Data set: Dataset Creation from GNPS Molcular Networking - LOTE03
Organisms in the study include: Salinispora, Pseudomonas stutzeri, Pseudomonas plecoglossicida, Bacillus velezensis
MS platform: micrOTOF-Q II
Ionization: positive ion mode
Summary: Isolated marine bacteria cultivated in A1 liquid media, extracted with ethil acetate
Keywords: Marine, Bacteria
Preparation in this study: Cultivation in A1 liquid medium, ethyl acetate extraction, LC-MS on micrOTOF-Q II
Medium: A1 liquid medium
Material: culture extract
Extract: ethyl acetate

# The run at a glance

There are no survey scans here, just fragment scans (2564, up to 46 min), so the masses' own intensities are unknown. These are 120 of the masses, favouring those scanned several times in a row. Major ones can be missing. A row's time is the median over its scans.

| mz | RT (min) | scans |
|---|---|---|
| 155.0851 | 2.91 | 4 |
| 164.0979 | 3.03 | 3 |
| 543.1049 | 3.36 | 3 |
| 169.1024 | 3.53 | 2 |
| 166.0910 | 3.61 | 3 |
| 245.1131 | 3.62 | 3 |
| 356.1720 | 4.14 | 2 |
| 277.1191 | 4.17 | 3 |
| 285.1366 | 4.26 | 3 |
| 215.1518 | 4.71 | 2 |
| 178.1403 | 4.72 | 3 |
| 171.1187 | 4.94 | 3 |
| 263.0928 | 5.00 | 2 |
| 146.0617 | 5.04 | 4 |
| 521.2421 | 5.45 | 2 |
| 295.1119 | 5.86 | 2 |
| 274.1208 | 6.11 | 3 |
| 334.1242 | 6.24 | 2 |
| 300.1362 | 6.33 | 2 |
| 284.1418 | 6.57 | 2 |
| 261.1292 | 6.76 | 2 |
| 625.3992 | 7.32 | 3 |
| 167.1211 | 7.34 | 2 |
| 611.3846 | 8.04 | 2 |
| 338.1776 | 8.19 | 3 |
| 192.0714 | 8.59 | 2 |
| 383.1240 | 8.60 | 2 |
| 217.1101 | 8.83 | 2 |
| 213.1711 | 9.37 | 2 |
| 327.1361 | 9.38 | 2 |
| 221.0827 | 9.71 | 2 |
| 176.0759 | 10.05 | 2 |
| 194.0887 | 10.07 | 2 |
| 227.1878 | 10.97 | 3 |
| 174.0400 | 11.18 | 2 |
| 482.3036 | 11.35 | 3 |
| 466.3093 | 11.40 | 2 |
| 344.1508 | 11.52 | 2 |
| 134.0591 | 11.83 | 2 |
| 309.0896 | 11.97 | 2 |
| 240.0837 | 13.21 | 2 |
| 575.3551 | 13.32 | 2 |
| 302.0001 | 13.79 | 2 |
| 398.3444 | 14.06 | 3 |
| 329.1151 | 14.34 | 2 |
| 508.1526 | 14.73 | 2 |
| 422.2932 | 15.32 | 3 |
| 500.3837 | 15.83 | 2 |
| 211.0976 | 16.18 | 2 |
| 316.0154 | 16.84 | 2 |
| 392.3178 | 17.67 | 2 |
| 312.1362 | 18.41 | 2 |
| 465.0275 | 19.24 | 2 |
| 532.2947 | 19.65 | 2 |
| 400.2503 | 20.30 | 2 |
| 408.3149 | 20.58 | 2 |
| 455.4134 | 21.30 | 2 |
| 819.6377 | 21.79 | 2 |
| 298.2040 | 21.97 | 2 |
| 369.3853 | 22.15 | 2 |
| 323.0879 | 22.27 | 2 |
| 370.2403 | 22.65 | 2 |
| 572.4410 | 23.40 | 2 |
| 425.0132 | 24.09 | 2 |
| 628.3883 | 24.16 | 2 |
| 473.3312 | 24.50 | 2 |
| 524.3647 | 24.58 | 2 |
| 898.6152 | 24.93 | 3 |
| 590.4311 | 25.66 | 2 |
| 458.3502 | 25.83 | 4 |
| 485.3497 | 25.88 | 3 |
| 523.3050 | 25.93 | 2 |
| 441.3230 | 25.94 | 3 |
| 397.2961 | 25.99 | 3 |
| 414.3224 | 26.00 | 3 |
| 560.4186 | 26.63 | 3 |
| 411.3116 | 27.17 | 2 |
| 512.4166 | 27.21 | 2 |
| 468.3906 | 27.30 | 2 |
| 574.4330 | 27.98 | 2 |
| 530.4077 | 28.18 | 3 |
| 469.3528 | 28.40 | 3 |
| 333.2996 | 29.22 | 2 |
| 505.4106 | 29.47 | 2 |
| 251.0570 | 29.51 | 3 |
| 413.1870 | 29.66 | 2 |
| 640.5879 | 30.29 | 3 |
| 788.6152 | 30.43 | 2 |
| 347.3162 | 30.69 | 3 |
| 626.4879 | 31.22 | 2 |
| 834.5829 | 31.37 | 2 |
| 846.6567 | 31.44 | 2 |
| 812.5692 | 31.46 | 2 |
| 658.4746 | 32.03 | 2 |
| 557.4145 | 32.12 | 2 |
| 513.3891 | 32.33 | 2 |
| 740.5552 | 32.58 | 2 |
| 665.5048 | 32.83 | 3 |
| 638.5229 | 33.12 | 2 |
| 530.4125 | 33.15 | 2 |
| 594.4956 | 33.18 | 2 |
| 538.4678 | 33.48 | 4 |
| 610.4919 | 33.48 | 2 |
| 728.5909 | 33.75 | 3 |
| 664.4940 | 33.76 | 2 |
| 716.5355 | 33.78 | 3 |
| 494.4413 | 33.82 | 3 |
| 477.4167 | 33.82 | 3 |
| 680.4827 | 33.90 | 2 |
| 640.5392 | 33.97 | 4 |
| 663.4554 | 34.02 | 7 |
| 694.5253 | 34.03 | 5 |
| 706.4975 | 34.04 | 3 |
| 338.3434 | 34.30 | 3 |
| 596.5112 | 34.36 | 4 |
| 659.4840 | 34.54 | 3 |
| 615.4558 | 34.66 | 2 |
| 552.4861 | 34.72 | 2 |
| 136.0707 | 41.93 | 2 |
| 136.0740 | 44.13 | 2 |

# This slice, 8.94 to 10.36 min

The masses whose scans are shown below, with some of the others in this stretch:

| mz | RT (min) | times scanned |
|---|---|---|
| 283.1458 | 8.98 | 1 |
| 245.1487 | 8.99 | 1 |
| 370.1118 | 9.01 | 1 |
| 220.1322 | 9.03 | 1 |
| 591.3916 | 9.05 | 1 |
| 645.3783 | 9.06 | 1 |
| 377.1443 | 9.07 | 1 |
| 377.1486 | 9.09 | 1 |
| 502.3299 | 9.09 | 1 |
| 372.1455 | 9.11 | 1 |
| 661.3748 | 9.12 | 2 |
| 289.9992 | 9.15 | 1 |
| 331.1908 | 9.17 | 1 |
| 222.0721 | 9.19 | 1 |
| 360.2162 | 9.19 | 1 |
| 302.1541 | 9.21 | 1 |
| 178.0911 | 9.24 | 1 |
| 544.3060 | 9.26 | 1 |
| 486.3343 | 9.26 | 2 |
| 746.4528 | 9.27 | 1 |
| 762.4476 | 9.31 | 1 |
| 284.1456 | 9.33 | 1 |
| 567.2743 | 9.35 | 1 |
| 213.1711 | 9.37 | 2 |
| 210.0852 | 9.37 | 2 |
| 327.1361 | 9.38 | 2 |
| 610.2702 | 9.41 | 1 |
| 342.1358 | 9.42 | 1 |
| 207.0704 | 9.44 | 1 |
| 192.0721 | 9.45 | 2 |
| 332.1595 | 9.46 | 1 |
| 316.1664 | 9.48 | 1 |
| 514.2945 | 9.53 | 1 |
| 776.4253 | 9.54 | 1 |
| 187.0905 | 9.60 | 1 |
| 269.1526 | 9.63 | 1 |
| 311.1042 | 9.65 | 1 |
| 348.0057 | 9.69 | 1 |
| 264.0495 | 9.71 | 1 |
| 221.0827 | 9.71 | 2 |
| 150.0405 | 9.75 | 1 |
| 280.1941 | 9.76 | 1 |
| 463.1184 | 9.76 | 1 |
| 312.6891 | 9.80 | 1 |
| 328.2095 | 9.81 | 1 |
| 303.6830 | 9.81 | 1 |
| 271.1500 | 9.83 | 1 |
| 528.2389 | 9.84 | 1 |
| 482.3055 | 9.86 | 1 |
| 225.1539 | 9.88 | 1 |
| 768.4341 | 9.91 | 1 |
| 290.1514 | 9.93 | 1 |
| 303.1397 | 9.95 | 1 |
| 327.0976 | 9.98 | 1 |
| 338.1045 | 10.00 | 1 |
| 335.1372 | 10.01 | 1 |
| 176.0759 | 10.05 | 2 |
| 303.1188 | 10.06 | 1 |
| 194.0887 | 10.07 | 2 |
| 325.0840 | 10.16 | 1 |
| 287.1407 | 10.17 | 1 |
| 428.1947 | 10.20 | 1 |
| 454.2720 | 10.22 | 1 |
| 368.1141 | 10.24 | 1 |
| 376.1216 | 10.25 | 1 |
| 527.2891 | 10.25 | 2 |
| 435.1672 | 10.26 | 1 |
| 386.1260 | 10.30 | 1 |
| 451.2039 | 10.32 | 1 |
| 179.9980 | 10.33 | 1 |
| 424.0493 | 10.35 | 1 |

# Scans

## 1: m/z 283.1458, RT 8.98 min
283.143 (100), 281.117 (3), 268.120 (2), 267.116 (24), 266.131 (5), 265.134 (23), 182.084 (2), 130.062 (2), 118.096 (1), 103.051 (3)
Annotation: Mass differences fit H2O to 265.134. Low-mass fragments fit 118.096 C4H12N3O+.

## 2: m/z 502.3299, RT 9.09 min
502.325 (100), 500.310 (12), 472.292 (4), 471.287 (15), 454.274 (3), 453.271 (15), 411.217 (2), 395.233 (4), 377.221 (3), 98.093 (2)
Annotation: Formula candidates: C28H44N3O5+, score 0.10. Mass differences fit CH5N to 471.287.

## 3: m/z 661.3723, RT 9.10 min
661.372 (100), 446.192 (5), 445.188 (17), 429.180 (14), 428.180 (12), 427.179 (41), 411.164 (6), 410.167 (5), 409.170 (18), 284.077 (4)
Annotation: Formula candidates: C35H53N2O10+, score 0.18.

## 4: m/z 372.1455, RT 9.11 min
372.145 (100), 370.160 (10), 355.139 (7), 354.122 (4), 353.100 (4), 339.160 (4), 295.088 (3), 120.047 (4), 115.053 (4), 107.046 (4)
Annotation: Unassigned.

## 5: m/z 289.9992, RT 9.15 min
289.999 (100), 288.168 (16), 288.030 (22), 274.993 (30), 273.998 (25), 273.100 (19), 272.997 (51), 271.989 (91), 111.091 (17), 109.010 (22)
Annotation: Mass differences fit H2O to 271.989.

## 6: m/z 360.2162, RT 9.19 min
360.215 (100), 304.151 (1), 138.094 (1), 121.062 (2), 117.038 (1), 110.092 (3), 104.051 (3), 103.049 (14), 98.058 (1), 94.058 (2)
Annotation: Tentative composition C19H31NNaO4+.

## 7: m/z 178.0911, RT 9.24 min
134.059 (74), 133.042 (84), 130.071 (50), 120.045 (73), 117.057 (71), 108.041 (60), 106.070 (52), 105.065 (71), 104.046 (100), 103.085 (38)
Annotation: Low-mass fragments fit 105.065 C3H9N2O2+.

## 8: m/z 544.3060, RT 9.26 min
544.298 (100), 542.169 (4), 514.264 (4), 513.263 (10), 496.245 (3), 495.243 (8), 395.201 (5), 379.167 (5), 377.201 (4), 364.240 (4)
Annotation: Mass differences fit CH5N to 513.263, C6H12O6 to 364.240.

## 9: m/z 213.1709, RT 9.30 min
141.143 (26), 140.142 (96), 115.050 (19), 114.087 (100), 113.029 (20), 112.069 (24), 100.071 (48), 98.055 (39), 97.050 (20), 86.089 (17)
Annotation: Low-mass fragments fit 140.142 C9H18N+, 97.050 C3H5N4+.

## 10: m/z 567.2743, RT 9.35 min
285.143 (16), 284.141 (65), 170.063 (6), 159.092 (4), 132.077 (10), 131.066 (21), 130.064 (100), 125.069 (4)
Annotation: The ion is C32H35N6O4+. (p = 1.00).
Peaks:
159.092: C10H11N2+
132.077: C4H10N3O2+
130.064: C9H8N+

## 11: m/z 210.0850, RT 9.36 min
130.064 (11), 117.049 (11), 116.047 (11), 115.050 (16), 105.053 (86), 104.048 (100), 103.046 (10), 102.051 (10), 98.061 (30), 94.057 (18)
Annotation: Not annotated.

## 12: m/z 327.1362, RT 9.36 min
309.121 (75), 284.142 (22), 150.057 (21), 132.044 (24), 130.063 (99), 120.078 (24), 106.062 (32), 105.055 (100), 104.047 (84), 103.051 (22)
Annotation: Tentative composition C18H19N2O4+. (p = 0.65).
Peaks:
150.057: C8H8NO2+
132.044: C8H6NO+
105.055: C4H9O3+
103.051: C3H7N2O2+

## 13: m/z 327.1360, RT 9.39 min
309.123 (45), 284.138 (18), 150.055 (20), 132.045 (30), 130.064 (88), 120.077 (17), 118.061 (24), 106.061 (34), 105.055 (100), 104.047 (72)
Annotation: Tentative composition C18H19N2O4+. (p = 0.65).
Peaks:
309.123: C18H17N2O3+ (H2O lost)
150.055: C8H8NO2+
132.045: C8H6NO+
130.064: C9H8N+
105.055: C4H9O3+

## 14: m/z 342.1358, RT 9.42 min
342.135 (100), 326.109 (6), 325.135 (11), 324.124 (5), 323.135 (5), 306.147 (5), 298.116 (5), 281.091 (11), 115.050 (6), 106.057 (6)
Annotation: Mass differences fit H2O to 324.124.

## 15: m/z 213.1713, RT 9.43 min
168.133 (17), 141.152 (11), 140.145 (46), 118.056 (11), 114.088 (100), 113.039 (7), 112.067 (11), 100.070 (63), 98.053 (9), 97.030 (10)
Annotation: Low-mass fragments fit 140.145 C9H18N+.

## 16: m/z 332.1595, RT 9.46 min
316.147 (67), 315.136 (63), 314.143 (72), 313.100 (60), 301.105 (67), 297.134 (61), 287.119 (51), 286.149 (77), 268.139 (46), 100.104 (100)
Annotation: Unknown.

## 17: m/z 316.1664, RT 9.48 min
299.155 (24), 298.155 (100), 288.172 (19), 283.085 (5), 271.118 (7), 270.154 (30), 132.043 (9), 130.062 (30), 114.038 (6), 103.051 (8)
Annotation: Ion C17H22N3O3+, likely [M+H]+ of C17H21N3O3; structure open. (p = 0.89).
Peaks:
298.155: C17H20N3O2+ (H2O lost)
288.172: C16H22N3O2+ (CO lost)
132.043: C8H6NO+
130.062: C4H8N3O2+
103.051: C3H7N2O2+
Structure candidates for C17H21N3O3 [M+H]+, most likely first:
CC(C)CC1NC(=O)C2CC3(O)c4ccccc4NC3N2C1=O: 0.17
CC(C)CC1NC(=O)C(Cc2cn(O)c3ccccc23)NC1=O: 0.07
CC(C)CC1NC(=O)C(C(O)c2c[nH]c3ccccc23)NC1=O: 0.04
other: 0.72

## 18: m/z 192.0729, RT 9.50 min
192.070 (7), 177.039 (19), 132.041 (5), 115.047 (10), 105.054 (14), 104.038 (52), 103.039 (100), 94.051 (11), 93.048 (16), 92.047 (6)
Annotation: Unknown.

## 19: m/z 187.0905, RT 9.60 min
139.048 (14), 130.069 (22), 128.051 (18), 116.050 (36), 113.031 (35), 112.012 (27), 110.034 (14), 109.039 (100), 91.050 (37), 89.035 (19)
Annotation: Not annotated.

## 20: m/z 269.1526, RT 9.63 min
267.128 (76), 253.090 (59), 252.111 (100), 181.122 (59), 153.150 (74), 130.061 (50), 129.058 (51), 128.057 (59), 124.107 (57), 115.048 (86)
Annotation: No annotation.

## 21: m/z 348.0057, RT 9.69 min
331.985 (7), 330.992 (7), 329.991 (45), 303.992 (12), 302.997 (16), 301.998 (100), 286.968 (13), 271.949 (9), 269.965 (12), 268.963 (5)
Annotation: Tentative composition C12H14NO5S3+. (p = 0.74).
Peaks:
329.991: C12H12NO4S3+ (H2O lost)
301.998: C11H12NO3S3+ (CH2O2 lost)
271.949: C9H6NO3S3+ (C3H8O2 lost)
268.963: C7H9O5S3+ (C5H5N lost)

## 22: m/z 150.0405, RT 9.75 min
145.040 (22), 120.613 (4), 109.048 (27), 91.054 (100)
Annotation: Tentative composition C4H8NO5+. Much of the strong signal is not assigned to this ion.

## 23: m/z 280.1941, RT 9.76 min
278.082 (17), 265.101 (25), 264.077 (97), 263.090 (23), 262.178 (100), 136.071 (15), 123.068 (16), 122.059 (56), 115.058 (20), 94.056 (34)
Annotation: No confident match or formula.

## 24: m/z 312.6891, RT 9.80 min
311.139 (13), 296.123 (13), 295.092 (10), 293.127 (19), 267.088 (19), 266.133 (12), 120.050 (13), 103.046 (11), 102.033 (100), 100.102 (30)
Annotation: Not annotated.

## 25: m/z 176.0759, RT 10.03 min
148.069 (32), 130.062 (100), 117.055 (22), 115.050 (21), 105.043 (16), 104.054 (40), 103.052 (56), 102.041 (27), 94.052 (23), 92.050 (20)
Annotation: Unassigned.

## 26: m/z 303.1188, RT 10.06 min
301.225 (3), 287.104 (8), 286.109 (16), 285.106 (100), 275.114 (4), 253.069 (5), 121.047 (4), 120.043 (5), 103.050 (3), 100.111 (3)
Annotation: Mass differences fit H2O to 285.106.

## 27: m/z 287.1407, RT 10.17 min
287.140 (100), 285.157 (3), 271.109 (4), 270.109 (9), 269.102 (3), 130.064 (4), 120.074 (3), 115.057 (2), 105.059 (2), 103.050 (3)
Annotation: Ion C16H19N2O3+, likely [M+H]+ of C16H18N2O3; structure open.

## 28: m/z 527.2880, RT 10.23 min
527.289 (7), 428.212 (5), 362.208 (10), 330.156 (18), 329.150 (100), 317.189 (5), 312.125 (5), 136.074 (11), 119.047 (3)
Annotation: Ion C28H39N4O6+, likely [M+H]+ of C28H38N4O6; structure open. (p = 0.95). Likely class: Polypeptides.
Peaks:
527.289: precursor
362.208: C19H28N3O4+
329.150: C18H21N2O4+
312.125: C18H18NO4+
Structure candidates for C28H38N4O6 [M+H]+, most likely first:
CC(C)C(N)C(=O)NC(C(=O)NC(Cc1ccc(O)cc1)C(=O)NC(Cc1ccccc1)C(=O)O)C(C)C (in silico): 0.10
other: 0.90

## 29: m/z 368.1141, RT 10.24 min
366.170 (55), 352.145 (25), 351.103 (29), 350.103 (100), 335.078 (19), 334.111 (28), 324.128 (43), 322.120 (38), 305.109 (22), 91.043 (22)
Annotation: Tentative composition C20H18NO6+.

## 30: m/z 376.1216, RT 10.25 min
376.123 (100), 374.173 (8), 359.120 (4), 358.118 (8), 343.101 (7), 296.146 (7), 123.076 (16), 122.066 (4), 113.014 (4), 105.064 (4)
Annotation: Unknown.

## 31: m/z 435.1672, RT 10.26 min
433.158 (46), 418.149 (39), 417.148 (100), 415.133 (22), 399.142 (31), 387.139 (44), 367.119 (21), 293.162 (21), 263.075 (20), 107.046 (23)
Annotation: Mass differences fit 2 H2O to 399.142.

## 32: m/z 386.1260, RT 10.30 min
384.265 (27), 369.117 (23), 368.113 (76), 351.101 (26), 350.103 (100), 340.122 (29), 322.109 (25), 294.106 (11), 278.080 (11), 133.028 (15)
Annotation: Ion C20H20NO7+, likely [M+H]+ of C20H19NO7; structure open. (p = 0.82).
Peaks:
368.113: C20H18NO6+ (H2O lost)
350.103: C20H16NO5+ (2 H2O lost)
322.109: C19H16NO4+ (CH2O2 + H2O lost)
278.080: C17H12NO3+
133.028: C8H5O2+

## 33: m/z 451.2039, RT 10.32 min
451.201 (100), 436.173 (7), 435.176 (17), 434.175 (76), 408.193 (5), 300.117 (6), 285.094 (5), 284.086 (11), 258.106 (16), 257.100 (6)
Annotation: Formula candidates: C21H28FN4O6+, score 0.13. Mass differences fit NH3 to 434.175.

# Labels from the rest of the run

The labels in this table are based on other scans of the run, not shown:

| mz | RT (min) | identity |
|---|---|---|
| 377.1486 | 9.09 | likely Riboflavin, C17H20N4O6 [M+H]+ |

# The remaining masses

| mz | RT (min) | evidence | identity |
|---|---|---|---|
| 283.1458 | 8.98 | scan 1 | not assigned |
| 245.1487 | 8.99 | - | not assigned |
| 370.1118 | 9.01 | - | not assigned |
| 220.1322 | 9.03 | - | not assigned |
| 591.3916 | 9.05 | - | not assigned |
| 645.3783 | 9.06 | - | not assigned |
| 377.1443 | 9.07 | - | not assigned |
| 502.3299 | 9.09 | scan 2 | not assigned |
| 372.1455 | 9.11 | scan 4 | not assigned |
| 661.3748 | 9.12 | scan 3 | not assigned |
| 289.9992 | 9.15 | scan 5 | not assigned |
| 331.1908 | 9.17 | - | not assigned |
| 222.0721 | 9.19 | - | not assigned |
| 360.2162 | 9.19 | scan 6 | tentatively C19H31NNaO4+ |
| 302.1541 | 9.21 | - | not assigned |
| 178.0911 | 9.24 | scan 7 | not assigned |
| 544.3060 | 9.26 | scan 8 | not assigned |
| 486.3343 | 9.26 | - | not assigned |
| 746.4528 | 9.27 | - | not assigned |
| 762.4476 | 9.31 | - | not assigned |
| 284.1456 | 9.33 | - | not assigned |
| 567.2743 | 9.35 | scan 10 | C32H35N6O4+ |
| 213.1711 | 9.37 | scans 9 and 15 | not assigned |
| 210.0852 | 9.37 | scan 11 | not assigned |
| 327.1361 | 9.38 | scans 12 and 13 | tentatively C18H19N2O4+ |
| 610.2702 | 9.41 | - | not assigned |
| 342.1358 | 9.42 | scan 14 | not assigned |
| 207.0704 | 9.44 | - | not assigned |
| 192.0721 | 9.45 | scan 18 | not assigned |
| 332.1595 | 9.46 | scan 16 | not assigned |
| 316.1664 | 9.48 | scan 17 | probably C17H21N3O3 [M+H]+ |
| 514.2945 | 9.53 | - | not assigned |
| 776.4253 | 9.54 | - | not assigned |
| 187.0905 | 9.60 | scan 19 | not assigned |
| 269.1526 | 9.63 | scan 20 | not assigned |
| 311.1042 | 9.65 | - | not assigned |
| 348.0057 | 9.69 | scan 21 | tentatively C12H14NO5S3+ |
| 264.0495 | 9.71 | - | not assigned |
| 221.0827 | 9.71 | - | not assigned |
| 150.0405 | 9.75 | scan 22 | tentatively C4H8NO5+ (the spectrum may be mixed) |
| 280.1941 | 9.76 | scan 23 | not assigned |
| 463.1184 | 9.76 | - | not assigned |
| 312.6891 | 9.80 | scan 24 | not assigned |
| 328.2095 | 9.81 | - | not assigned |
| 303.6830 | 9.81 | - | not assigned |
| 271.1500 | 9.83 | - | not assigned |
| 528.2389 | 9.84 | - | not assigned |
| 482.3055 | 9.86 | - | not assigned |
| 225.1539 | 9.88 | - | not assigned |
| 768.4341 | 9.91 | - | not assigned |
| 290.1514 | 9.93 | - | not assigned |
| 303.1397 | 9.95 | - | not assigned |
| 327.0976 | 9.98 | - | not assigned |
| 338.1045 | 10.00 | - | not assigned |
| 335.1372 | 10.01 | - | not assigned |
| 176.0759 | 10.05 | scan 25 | not assigned |
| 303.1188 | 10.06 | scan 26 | not assigned |
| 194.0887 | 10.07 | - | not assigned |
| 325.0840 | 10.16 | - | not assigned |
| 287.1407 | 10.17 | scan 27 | probably C16H18N2O3 [M+H]+ |
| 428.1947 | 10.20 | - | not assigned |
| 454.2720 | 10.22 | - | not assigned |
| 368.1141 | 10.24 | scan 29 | tentatively C20H18NO6+ |
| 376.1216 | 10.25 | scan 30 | not assigned |
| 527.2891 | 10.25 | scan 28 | probably C28H38N4O6 [M+H]+ |
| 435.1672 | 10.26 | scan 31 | not assigned |
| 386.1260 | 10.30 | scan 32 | probably C20H19NO7 [M+H]+ |
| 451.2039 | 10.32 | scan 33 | not assigned |
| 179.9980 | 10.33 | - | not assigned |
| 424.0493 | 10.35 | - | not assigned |